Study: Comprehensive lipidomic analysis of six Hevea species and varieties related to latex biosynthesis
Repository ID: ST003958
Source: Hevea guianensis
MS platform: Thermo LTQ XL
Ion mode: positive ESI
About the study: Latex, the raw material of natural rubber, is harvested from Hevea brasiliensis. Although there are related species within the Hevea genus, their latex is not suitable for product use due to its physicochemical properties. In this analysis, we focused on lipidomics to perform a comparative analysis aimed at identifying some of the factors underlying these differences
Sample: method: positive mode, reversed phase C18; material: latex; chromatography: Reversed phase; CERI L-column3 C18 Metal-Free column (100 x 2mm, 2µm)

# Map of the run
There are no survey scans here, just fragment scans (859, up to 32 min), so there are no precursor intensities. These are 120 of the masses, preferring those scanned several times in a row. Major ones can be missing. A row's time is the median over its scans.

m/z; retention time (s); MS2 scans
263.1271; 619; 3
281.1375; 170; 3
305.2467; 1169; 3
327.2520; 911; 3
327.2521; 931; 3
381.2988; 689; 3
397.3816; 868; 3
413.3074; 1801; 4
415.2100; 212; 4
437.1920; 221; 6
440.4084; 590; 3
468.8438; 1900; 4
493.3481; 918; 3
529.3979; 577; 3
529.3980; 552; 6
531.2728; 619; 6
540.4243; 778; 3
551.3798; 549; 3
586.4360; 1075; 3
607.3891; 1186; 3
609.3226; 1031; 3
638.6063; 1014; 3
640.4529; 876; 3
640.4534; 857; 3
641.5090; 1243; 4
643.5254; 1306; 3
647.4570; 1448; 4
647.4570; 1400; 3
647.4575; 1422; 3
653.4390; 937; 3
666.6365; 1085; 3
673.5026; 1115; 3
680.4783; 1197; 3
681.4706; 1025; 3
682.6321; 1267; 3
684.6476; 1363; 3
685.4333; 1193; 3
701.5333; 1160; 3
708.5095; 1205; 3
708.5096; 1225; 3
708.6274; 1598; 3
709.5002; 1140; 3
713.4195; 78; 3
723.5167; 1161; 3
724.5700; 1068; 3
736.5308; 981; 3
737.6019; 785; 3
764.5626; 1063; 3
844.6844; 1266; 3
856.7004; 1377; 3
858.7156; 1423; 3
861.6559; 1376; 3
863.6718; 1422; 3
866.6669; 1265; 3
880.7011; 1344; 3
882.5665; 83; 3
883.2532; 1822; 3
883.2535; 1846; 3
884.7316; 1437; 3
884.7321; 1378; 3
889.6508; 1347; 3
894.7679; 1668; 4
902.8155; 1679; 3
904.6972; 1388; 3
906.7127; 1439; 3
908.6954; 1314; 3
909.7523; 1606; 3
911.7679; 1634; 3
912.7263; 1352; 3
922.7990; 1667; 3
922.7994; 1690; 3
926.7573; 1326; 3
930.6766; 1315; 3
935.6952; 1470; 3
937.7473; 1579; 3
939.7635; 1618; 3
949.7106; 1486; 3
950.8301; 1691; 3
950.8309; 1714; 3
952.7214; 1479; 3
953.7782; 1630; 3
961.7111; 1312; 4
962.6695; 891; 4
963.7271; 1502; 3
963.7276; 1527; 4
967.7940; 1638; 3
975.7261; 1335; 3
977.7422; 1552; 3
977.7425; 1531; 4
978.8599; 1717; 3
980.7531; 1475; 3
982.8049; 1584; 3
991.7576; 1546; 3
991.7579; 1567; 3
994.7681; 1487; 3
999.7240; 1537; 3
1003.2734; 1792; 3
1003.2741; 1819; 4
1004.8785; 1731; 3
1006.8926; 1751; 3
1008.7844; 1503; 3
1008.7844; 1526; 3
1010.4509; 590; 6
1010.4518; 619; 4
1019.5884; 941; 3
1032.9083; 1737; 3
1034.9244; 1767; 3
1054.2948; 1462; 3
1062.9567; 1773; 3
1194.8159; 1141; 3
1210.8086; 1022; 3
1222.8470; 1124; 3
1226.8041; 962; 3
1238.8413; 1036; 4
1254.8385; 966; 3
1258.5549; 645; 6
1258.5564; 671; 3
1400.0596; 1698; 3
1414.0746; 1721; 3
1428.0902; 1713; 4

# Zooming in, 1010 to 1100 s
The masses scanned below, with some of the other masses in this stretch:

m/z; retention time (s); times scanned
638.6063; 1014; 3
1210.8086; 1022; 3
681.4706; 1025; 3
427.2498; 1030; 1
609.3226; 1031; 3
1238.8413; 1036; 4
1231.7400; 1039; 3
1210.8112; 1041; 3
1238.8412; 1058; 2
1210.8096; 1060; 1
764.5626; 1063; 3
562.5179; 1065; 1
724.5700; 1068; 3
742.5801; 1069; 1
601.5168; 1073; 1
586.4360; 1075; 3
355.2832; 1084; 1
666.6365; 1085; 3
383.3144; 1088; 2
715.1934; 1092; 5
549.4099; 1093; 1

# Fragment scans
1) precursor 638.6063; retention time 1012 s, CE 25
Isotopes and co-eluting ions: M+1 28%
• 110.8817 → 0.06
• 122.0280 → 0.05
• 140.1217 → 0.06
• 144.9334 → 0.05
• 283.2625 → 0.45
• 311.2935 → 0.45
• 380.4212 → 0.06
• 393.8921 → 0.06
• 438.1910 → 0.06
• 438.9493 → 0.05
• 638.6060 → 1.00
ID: Tentative composition C40H80NO4+.
Annotated peaks: 283.2625 C18H35O2+; 311.2935 C20H39O2+; 638.6060 C40H80NO4+ (precursor)

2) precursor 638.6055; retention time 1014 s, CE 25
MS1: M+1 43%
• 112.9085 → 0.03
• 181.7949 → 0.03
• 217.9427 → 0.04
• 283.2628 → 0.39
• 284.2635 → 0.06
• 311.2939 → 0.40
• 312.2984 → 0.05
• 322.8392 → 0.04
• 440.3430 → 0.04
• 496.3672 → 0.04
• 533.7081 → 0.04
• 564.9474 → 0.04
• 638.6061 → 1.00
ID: Composition C40H80NO4+; not identified further. This scan alone may not settle the call.

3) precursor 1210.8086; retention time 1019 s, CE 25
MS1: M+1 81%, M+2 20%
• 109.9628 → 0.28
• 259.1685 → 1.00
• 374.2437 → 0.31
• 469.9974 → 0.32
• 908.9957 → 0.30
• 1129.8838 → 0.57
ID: Tentative composition C61H109N11NaO12+. This scan alone may not settle the call.
Possible structures for C61H109N11O12 [M+Na]+ (probability): Cyclosporin E, CC=CCC(C)C(O)C1C(=O)NC(CC)C(=O)N(C)CC(=O)N(C)C(CC(C)C)C(=O)NC(C(C)C)C(=O)N(C)C(CC(C)C)C(=O)NC(C)C(=O)NC(C)C(=O)N(C)C(CC(C)C)C(=O)N(C)C(CC(C)C)C(=O)NC(C(C)C)C(=O)N1C 0.06; Cyclosporin B, CC=CCC(C)C(O)C1C(=O)NC(C)C(=O)N(C)CC(=O)N(C)C(CC(C)C)C(=O)NC(C(C)C)C(=O)N(C)C(CC(C)C)C(=O)NC(C)C(=O)NC(C)C(=O)N(C)C(CC(C)C)C(=O)N(C)C(CC(C)C)C(=O)N(C)C(C(C)C)C(=O)N1C 0.06; cyclosporin A metabolite M21, CC=CCC(C)C(O)C1C(=O)NC(CC)C(=O)N(C)CC(=O)NC(CC(C)C)C(=O)NC(C(C)C)C(=O)N(C)C(CC(C)C)C(=O)NC(C)C(=O)NC(C)C(=O)N(C)C(CC(C)C)C(=O)N(C)C(CC(C)C)C(=O)N(C)C(C(C)C)C(=O)N1C 0.04; CC=CCC(C)C(O)C1C(=O)NC(CC)C(=O)N(C)CC(=O)N(C)C(C(C)C)C(=O)NC(C(C)C)C(=O)N(C)C(CC(C)C)C(=O)NC(C)C(=O)NC(C)C(=O)N(C)C(CC(C)C)C(=O)N(C)C(CC(C)C)C(=O)N(C)C(C(C)C)C(=O)N1C 0.03; other 0.81
Annotated peaks: 259.1685 C17H23O2+; 374.2437 C24H33NNaO+

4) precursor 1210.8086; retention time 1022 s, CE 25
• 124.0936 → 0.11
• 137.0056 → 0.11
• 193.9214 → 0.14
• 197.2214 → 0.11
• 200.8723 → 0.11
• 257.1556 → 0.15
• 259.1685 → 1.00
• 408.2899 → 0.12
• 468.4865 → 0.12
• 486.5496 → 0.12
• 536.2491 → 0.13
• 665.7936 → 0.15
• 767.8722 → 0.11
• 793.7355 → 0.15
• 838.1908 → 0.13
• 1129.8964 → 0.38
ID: Tentative composition C61H109N11NaO12+. This scan alone may not settle the call.
Possible structures for C61H109N11O12 [M+Na]+ (probability): Cyclosporin B, CC=CCC(C)C(O)C1C(=O)NC(C)C(=O)N(C)CC(=O)N(C)C(CC(C)C)C(=O)NC(C(C)C)C(=O)N(C)C(CC(C)C)C(=O)NC(C)C(=O)NC(C)C(=O)N(C)C(CC(C)C)C(=O)N(C)C(CC(C)C)C(=O)N(C)C(C(C)C)C(=O)N1C 0.14; Cyclosporin E, CC=CCC(C)C(O)C1C(=O)NC(CC)C(=O)N(C)CC(=O)N(C)C(CC(C)C)C(=O)NC(C(C)C)C(=O)N(C)C(CC(C)C)C(=O)NC(C)C(=O)NC(C)C(=O)N(C)C(CC(C)C)C(=O)N(C)C(CC(C)C)C(=O)NC(C(C)C)C(=O)N1C 0.05; cyclosporin A metabolite M21, CC=CCC(C)C(O)C1C(=O)NC(CC)C(=O)N(C)CC(=O)NC(CC(C)C)C(=O)NC(C(C)C)C(=O)N(C)C(CC(C)C)C(=O)NC(C)C(=O)NC(C)C(=O)N(C)C(CC(C)C)C(=O)N(C)C(CC(C)C)C(=O)N(C)C(C(C)C)C(=O)N1C 0.03; other 0.78
Annotated peaks: 257.1556 C6H21N6O5+; 259.1685 C17H23O2+; 408.2899 C16H38N7O5+; 468.4865 C29H62N3O+

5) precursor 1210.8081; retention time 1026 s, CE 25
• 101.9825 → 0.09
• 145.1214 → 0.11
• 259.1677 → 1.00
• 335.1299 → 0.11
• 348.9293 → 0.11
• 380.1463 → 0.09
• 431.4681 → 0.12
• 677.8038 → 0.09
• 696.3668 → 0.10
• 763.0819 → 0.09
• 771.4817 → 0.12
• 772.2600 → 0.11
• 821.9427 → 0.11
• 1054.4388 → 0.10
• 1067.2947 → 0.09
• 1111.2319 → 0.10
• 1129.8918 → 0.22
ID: Tentative composition C61H109N11NaO12+. This scan alone may not settle the call.
Possible structures for C61H109N11O12 [M+Na]+ (probability): Cyclosporin B, CC=CCC(C)C(O)C1C(=O)NC(C)C(=O)N(C)CC(=O)N(C)C(CC(C)C)C(=O)NC(C(C)C)C(=O)N(C)C(CC(C)C)C(=O)NC(C)C(=O)NC(C)C(=O)N(C)C(CC(C)C)C(=O)N(C)C(CC(C)C)C(=O)N(C)C(C(C)C)C(=O)N1C 0.14; Cyclosporin E, CC=CCC(C)C(O)C1C(=O)NC(CC)C(=O)N(C)CC(=O)N(C)C(CC(C)C)C(=O)NC(C(C)C)C(=O)N(C)C(CC(C)C)C(=O)NC(C)C(=O)NC(C)C(=O)N(C)C(CC(C)C)C(=O)N(C)C(CC(C)C)C(=O)NC(C(C)C)C(=O)N1C 0.05; cyclosporin A metabolite M21, CC=CCC(C)C(O)C1C(=O)NC(CC)C(=O)N(C)CC(=O)NC(CC(C)C)C(=O)NC(C(C)C)C(=O)N(C)C(CC(C)C)C(=O)NC(C)C(=O)NC(C)C(=O)N(C)C(CC(C)C)C(=O)N(C)C(CC(C)C)C(=O)N(C)C(C(C)C)C(=O)N1C 0.03; other 0.78
Annotated peaks: 101.9825 C2NO4+; 145.1214 C8H17O2+; 259.1677 C17H23O2+

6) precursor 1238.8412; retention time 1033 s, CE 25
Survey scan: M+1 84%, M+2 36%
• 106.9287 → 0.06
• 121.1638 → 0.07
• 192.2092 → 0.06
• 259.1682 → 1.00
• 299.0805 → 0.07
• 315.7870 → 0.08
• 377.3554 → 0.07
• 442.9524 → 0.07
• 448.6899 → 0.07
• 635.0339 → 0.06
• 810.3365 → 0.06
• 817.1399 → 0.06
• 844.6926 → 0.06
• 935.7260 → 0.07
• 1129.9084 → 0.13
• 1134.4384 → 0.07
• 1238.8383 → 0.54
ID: C63H113N11NaO12+; most likely C63H113N11O12 as [M+Na]+. No structure assigned. This scan alone may not settle the call.
Possible structures for C63H113N11O12 [M+Na]+ (probability): Alisporivir, CC=CCC(C)C(O)C1C(=O)NC(CC)C(=O)N(C)C(C)C(=O)N(CC)C(C(C)C)C(=O)NC(C(C)C)C(=O)N(C)C(CC(C)C)C(=O)NC(C)C(=O)NC(C)C(=O)N(C)C(CC(C)C)C(=O)N(C)C(CC(C)C)C(=O)N(C)C(C(C)C)C(=O)N1C 0.23; CC=CCC(C)C(O)C1C(=O)NC(CC)C(=O)N(C)C(C)C(=O)N(C)C(CC(C)C)C(=O)NC(C(C)C)C(=O)N(C)C(CC(C)C)C(=O)NC(C)C(=O)NC(C)C(=O)N(C)C(CC(C)C)C(=O)N(C)C(CC(C)C)C(=O)N(C)C(C(C)C)C(=O)N1C 0.06; CC=CCC(C)C(O)C1C(=O)NC(CC)C(=O)N(C)CC(=O)N(C)C(CC(C)C)C(=O)NC(C(C)C)C(=O)N(C)C(CC(C)C)C(=O)NC(C)C(=O)N(C)C(C)C(=O)N(C)C(CC(C)C)C(=O)N(C)C(CC(C)C)C(=O)N(C)C(C(C)C)C(=O)N1C 0.03; other 0.68
Annotated peaks: 259.1682 C17H23O2+; 1238.8383 C63H113N11NaO12+ (precursor)

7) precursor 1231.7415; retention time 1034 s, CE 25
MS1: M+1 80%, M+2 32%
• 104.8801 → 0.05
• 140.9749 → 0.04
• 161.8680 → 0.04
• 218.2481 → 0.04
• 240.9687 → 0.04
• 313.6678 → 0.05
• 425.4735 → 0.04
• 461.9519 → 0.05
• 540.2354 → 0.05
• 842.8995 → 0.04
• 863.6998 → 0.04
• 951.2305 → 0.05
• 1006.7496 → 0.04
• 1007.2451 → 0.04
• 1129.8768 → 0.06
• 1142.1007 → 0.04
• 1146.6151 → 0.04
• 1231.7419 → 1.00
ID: Tentative composition C61H105KN10NaO12+. This ion alone may not settle the call.

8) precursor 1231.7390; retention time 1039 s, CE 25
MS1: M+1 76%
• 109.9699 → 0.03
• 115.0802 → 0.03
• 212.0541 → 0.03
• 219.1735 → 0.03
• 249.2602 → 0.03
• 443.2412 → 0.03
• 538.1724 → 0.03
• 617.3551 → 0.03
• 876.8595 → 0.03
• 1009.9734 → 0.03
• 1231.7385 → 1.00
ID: Tentative composition C61H105KN10NaO12+. This ion alone may not settle the call.

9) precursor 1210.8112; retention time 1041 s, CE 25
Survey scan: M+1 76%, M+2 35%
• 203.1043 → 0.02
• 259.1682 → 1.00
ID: Tentative composition C61H109N11NaO12+. This scan alone may not settle the call.
Possible structures for C61H109N11O12 [M+Na]+ (probability): Cyclosporin B, CC=CCC(C)C(O)C1C(=O)NC(C)C(=O)N(C)CC(=O)N(C)C(CC(C)C)C(=O)NC(C(C)C)C(=O)N(C)C(CC(C)C)C(=O)NC(C)C(=O)NC(C)C(=O)N(C)C(CC(C)C)C(=O)N(C)C(CC(C)C)C(=O)N(C)C(C(C)C)C(=O)N1C 0.14; Cyclosporin E, CC=CCC(C)C(O)C1C(=O)NC(CC)C(=O)N(C)CC(=O)N(C)C(CC(C)C)C(=O)NC(C(C)C)C(=O)N(C)C(CC(C)C)C(=O)NC(C)C(=O)NC(C)C(=O)N(C)C(CC(C)C)C(=O)N(C)C(CC(C)C)C(=O)NC(C(C)C)C(=O)N1C 0.05; cyclosporin A metabolite M21, CC=CCC(C)C(O)C1C(=O)NC(CC)C(=O)N(C)CC(=O)NC(CC(C)C)C(=O)NC(C(C)C)C(=O)N(C)C(CC(C)C)C(=O)NC(C)C(=O)NC(C)C(=O)N(C)C(CC(C)C)C(=O)N(C)C(CC(C)C)C(=O)N(C)C(C(C)C)C(=O)N1C 0.03; other 0.78
Annotated peaks: 259.1682 C17H23O2+

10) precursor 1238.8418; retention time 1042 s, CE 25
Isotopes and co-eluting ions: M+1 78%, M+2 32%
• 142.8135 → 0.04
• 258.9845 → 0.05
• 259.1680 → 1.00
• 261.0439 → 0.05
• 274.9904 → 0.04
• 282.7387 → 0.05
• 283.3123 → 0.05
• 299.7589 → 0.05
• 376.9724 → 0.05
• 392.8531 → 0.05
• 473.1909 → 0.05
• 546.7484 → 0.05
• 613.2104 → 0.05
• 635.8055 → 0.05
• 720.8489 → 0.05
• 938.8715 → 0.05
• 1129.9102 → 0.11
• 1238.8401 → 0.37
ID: C63H113N11NaO12+; most likely C63H113N11O12 as [M+Na]+. No structure assigned. Class: Peptidomimetics. This scan alone may not settle the call.
Possible structures for C63H113N11O12 [M+Na]+ (probability): Alisporivir, CC=CCC(C)C(O)C1C(=O)NC(CC)C(=O)N(C)C(C)C(=O)N(CC)C(C(C)C)C(=O)NC(C(C)C)C(=O)N(C)C(CC(C)C)C(=O)NC(C)C(=O)NC(C)C(=O)N(C)C(CC(C)C)C(=O)N(C)C(CC(C)C)C(=O)N(C)C(C(C)C)C(=O)N1C 0.29; CC=CCC(C)C(O)C1C(=O)NC(CC)C(=O)N(C)C(C)C(=O)N(C)C(CC(C)C)C(=O)NC(C(C)C)C(=O)N(C)C(CC(C)C)C(=O)NC(C)C(=O)NC(C)C(=O)N(C)C(CC(C)C)C(=O)N(C)C(CC(C)C)C(=O)N(C)C(C(C)C)C(=O)N1C 0.12; Cyclosporin D, CC=CCC(C)C(O)C1C(=O)NC(C(C)C)C(=O)N(C)CC(=O)N(C)C(CC(C)C)C(=O)NC(C(C)C)C(=O)N(C)C(CC(C)C)C(=O)NC(C)C(=O)NC(C)C(=O)N(C)C(CC(C)C)C(=O)N(C)C(CC(C)C)C(=O)N(C)C(C(C)C)C(=O)N1C 0.05; CC=CCC(C)C(O)C1C(=O)NC(CC)C(=O)N(C)CC(=O)N(C)C(CC(C)C)C(=O)NC(C(C)C)C(=O)N(C)C(CC(C)C)C(=O)NC(C)C(=O)N(C)C(C)C(=O)N(C)C(CC(C)C)C(=O)N(C)C(CC(C)C)C(=O)N(C)C(C(C)C)C(=O)N1C 0.05; CC=CCC(C)C(O)C1C(=O)NC(CC)C(=O)N(C)CC(=O)N(C)C(CC(C)C)C(=O)NC(C(C)C)C(=O)N(C)C(CC(C)C)C(=O)NC(CC)C(=O)NC(C)C(=O)N(C)C(CC(C)C)C(=O)N(C)C(CC(C)C)C(=O)N(C)C(C(C)C)C(=O)N1C 0.03; other 0.46
Annotated peaks: 259.1680 C17H23O2+; 1238.8401 C63H113N11NaO12+ (precursor)

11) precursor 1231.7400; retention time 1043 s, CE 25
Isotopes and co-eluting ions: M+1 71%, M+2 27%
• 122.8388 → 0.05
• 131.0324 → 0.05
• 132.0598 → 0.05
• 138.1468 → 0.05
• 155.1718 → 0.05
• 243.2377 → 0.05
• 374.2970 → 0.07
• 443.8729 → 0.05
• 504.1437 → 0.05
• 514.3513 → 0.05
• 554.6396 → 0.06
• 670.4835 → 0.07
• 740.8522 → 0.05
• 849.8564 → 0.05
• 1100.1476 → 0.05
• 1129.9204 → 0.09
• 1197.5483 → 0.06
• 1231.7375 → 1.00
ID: Tentative composition C61H105KN10NaO12+. This ion alone may not settle the call.

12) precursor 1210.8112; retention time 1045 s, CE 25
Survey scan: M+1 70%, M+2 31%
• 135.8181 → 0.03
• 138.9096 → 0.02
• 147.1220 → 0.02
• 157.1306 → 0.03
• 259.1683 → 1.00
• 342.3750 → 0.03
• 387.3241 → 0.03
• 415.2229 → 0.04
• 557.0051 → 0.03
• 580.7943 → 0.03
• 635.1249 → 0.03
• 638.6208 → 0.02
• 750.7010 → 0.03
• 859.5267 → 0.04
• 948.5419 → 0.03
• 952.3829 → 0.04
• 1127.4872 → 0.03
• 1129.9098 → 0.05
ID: Tentative composition C61H109N11NaO12+.
Possible structures for C61H109N11O12 [M+Na]+ (probability): Cyclosporin B, CC=CCC(C)C(O)C1C(=O)NC(C)C(=O)N(C)CC(=O)N(C)C(CC(C)C)C(=O)NC(C(C)C)C(=O)N(C)C(CC(C)C)C(=O)NC(C)C(=O)NC(C)C(=O)N(C)C(CC(C)C)C(=O)N(C)C(CC(C)C)C(=O)N(C)C(C(C)C)C(=O)N1C 0.14; Cyclosporin E, CC=CCC(C)C(O)C1C(=O)NC(CC)C(=O)N(C)CC(=O)N(C)C(CC(C)C)C(=O)NC(C(C)C)C(=O)N(C)C(CC(C)C)C(=O)NC(C)C(=O)NC(C)C(=O)N(C)C(CC(C)C)C(=O)N(C)C(CC(C)C)C(=O)NC(C(C)C)C(=O)N1C 0.04; other 0.82
Annotated peaks: 259.1683 C17H23O2+

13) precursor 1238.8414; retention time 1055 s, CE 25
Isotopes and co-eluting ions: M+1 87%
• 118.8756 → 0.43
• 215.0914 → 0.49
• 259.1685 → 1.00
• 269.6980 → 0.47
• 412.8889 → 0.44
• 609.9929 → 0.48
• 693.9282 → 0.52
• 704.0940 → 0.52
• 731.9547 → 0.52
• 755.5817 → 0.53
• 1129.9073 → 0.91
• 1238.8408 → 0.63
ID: Tentative composition C63H113N11NaO12+. This scan alone may not settle the call. Some main peaks are unassigned, so the spectrum may be mixed.

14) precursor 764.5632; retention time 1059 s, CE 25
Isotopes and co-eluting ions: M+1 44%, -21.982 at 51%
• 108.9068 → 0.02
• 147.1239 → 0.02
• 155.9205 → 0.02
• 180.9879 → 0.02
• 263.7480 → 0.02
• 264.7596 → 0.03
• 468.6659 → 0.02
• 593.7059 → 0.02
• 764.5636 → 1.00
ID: Tentative composition C42H79NNaO9+. This ion alone may not settle the call.

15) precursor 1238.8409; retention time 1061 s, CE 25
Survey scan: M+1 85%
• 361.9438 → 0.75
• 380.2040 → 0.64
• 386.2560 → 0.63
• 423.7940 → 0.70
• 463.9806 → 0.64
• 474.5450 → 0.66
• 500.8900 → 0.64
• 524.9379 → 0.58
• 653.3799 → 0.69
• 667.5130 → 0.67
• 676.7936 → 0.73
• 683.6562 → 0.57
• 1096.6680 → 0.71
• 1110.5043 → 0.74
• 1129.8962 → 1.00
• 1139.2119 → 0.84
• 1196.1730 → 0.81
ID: Tentative composition C63H113N11NaO12+. This scan alone may not settle the call. Some main peaks are unassigned, so the spectrum may be mixed.

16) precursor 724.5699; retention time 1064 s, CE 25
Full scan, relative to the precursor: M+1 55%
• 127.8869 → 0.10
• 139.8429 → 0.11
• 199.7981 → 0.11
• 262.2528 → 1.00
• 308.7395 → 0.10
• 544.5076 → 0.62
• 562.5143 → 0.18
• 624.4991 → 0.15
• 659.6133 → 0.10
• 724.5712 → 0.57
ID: Composition C42H78NO8+; not identified further.

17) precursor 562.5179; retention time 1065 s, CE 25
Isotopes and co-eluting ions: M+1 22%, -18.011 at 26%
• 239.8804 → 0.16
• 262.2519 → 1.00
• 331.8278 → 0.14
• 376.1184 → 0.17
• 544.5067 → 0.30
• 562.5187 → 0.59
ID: C36H68NO3+; most likely C36H67NO3 as [M+H]+. No structure assigned.
Annotated peaks: 262.2519 C18H32N+; 544.5067 C36H66NO2+ (loss of H2O); 562.5187 C36H68NO3+ (precursor)

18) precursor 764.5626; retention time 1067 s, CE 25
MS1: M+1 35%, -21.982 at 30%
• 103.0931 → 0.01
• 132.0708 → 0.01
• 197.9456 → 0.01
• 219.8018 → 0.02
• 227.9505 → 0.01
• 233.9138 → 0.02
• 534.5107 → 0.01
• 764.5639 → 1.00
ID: Composition C42H79NNaO9+; not identified further. This ion alone may not settle the call.

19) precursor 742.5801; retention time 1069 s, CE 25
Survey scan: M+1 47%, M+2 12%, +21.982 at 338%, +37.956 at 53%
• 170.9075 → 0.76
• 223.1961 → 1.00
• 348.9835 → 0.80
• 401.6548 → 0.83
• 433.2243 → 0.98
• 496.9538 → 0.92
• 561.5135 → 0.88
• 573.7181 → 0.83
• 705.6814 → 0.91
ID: Composition C42H80NO9+; not identified further. This scan alone may not settle the call. Some main peaks are unassigned, so the spectrum may be mixed.

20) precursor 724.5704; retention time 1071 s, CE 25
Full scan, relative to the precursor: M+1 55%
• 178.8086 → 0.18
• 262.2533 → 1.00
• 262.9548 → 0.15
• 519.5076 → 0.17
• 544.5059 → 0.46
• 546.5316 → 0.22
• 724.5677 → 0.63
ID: Composition C42H78NO8+; not identified further. This scan alone may not settle the call.

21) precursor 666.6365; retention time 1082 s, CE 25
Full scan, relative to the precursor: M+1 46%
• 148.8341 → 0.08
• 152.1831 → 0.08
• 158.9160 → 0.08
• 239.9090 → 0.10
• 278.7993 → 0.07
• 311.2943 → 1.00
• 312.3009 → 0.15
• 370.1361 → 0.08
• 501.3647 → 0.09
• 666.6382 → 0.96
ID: Tentative composition C42H84NO4+. This scan alone may not settle the call.

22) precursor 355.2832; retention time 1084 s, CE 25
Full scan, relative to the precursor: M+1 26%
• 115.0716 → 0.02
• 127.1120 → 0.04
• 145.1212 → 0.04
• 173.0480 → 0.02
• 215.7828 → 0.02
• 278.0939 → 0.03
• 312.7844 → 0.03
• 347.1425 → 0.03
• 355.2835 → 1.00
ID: Tentative composition C21H39O4+.

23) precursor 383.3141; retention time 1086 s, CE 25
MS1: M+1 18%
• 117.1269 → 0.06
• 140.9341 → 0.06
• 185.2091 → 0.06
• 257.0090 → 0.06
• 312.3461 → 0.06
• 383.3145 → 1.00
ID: Tentative composition C23H43O4+. This scan alone may not settle the call.

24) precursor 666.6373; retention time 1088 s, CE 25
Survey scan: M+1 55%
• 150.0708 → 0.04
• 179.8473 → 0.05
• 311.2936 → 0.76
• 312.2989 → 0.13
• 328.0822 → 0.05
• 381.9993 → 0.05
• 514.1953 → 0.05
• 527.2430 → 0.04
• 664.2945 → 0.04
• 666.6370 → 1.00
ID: Tentative composition C42H84NO4+. This scan alone may not settle the call.
Possible structures for C42H84NO4 [M]+ (probability): dimethylbis[2-(octadecanoyloxy)ethyl]azanium, CCCCCCCCCCCCCCCCCC(=O)OCC[N+](C)(C)CCOC(=O)CCCCCCCCCCCCCCCCC 0.23; other 0.77
Annotated peaks: 311.2936 C20H39O2+; 666.6370 C42H84NO4+ (precursor)

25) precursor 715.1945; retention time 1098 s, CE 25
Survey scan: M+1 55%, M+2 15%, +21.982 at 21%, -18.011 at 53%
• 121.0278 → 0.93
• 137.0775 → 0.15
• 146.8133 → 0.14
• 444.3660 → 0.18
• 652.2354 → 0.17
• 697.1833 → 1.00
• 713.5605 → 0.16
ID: Ion C30H34FN8O8P2+; neutral C30H33FN8O8P2, RDBE 19; structure open.
Annotated peaks: 121.0278 C7H5O2+; 697.1833 C30H32FN8O7P2+ (loss of H2O)

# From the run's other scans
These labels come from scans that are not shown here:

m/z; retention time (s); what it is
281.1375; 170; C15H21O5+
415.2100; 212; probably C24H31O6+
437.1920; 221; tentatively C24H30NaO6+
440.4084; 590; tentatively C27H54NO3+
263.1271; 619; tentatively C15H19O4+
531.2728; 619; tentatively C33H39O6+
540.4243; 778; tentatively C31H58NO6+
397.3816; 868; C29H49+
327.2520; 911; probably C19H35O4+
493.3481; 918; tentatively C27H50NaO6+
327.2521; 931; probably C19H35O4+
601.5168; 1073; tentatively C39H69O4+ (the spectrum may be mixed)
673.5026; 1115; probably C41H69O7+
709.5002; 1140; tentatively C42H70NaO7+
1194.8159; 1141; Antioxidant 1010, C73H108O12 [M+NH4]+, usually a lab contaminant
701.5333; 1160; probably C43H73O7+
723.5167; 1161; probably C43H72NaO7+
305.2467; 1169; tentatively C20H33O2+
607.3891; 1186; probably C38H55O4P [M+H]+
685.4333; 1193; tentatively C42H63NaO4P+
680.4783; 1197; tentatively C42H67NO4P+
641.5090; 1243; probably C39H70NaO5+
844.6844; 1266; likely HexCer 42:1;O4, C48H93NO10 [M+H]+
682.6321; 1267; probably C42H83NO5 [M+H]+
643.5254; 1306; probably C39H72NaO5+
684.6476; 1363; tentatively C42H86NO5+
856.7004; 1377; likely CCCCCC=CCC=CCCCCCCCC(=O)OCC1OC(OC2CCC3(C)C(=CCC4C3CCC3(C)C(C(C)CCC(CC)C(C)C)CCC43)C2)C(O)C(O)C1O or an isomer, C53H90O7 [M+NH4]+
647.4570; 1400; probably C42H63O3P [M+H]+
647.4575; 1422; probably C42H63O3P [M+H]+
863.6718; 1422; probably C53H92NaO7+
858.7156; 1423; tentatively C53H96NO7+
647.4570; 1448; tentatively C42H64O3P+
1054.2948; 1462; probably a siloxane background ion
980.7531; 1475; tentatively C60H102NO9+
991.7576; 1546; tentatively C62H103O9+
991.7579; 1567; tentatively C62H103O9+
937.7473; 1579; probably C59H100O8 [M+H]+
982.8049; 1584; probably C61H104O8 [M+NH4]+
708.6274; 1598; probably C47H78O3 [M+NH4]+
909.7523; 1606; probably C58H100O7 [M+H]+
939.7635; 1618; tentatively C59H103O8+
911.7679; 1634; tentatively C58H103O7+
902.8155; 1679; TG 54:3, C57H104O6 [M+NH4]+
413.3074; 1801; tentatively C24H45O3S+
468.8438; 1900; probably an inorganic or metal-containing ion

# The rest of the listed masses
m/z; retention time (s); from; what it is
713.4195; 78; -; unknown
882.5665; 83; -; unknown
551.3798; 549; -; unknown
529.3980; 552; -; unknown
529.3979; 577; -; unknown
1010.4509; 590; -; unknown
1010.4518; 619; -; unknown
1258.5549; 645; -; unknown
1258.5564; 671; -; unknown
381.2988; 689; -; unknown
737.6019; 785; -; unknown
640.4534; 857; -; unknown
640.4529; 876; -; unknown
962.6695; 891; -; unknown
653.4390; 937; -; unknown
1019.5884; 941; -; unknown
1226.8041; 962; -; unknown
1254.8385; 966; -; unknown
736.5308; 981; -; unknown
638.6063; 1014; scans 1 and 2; tentatively C40H80NO4+
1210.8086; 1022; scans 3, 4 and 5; tentatively C61H109N11NaO12+
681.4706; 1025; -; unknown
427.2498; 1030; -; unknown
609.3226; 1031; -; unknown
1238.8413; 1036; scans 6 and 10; probably C63H113N11O12 [M+Na]+
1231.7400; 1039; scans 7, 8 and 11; tentatively C61H105KN10NaO12+
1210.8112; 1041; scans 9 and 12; tentatively C61H109N11NaO12+
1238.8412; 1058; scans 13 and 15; tentatively C63H113N11NaO12+ (the spectrum may be mixed)
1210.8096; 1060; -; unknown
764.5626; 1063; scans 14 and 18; tentatively C42H79NNaO9+
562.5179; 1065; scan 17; probably C36H67NO3 [M+H]+
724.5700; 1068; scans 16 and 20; probably C42H78NO8+
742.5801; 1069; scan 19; probably C42H80NO9+ (the spectrum may be mixed)
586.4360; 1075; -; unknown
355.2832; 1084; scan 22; tentatively C21H39O4+
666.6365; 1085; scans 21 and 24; tentatively C42H84NO4+
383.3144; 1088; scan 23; tentatively C23H43O4+
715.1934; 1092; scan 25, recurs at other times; C30H34FN8O8P2+ (perhaps background, or a peak's tail)
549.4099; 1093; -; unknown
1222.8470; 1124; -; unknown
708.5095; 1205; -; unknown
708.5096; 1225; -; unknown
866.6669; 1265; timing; probably [M+Na]+ of the molecule that gives 844.6844 (likely HexCer 42:1;O4)
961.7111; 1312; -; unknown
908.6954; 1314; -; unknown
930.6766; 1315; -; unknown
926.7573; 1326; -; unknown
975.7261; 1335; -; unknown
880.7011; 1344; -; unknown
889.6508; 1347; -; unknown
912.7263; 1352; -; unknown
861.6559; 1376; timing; probably [M+Na]+ of the molecule that gives 856.7004 (C53H90O7)
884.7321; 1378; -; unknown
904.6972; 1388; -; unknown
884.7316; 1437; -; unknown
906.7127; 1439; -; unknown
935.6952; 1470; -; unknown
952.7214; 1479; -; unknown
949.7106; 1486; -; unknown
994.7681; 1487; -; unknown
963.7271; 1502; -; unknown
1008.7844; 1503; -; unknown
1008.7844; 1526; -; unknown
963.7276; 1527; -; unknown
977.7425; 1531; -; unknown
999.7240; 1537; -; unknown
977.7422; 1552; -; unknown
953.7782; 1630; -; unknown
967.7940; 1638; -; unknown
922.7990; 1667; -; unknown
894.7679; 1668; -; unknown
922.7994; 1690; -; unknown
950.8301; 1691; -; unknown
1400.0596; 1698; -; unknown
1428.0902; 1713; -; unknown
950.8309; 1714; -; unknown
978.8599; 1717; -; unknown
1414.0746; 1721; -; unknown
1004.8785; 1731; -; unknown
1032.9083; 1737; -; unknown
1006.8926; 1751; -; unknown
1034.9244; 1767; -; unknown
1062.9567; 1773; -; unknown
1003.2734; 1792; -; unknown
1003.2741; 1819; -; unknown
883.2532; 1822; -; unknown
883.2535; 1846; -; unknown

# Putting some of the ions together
- At 1266 s, 2 masses probably come from one molecule, likely HexCer 42:1;O4 (C48H93NO10): 844.6844 [M+H]+ and 866.6669 [M+Na]+.
- At 1377 s, 2 masses probably come from one molecule, likely CCCCCC=CCC=CCCCCCCCC(=O)OCC1OC(OC2CCC3(C)C(=CCC4C3CCC3(C)C(C(C)CCC(CC)C(C)C)CCC43)C2)C(O)C(O)C1O or an isomer (C53H90O7): 856.7004 [M+NH4]+ and 861.6559 [M+Na]+.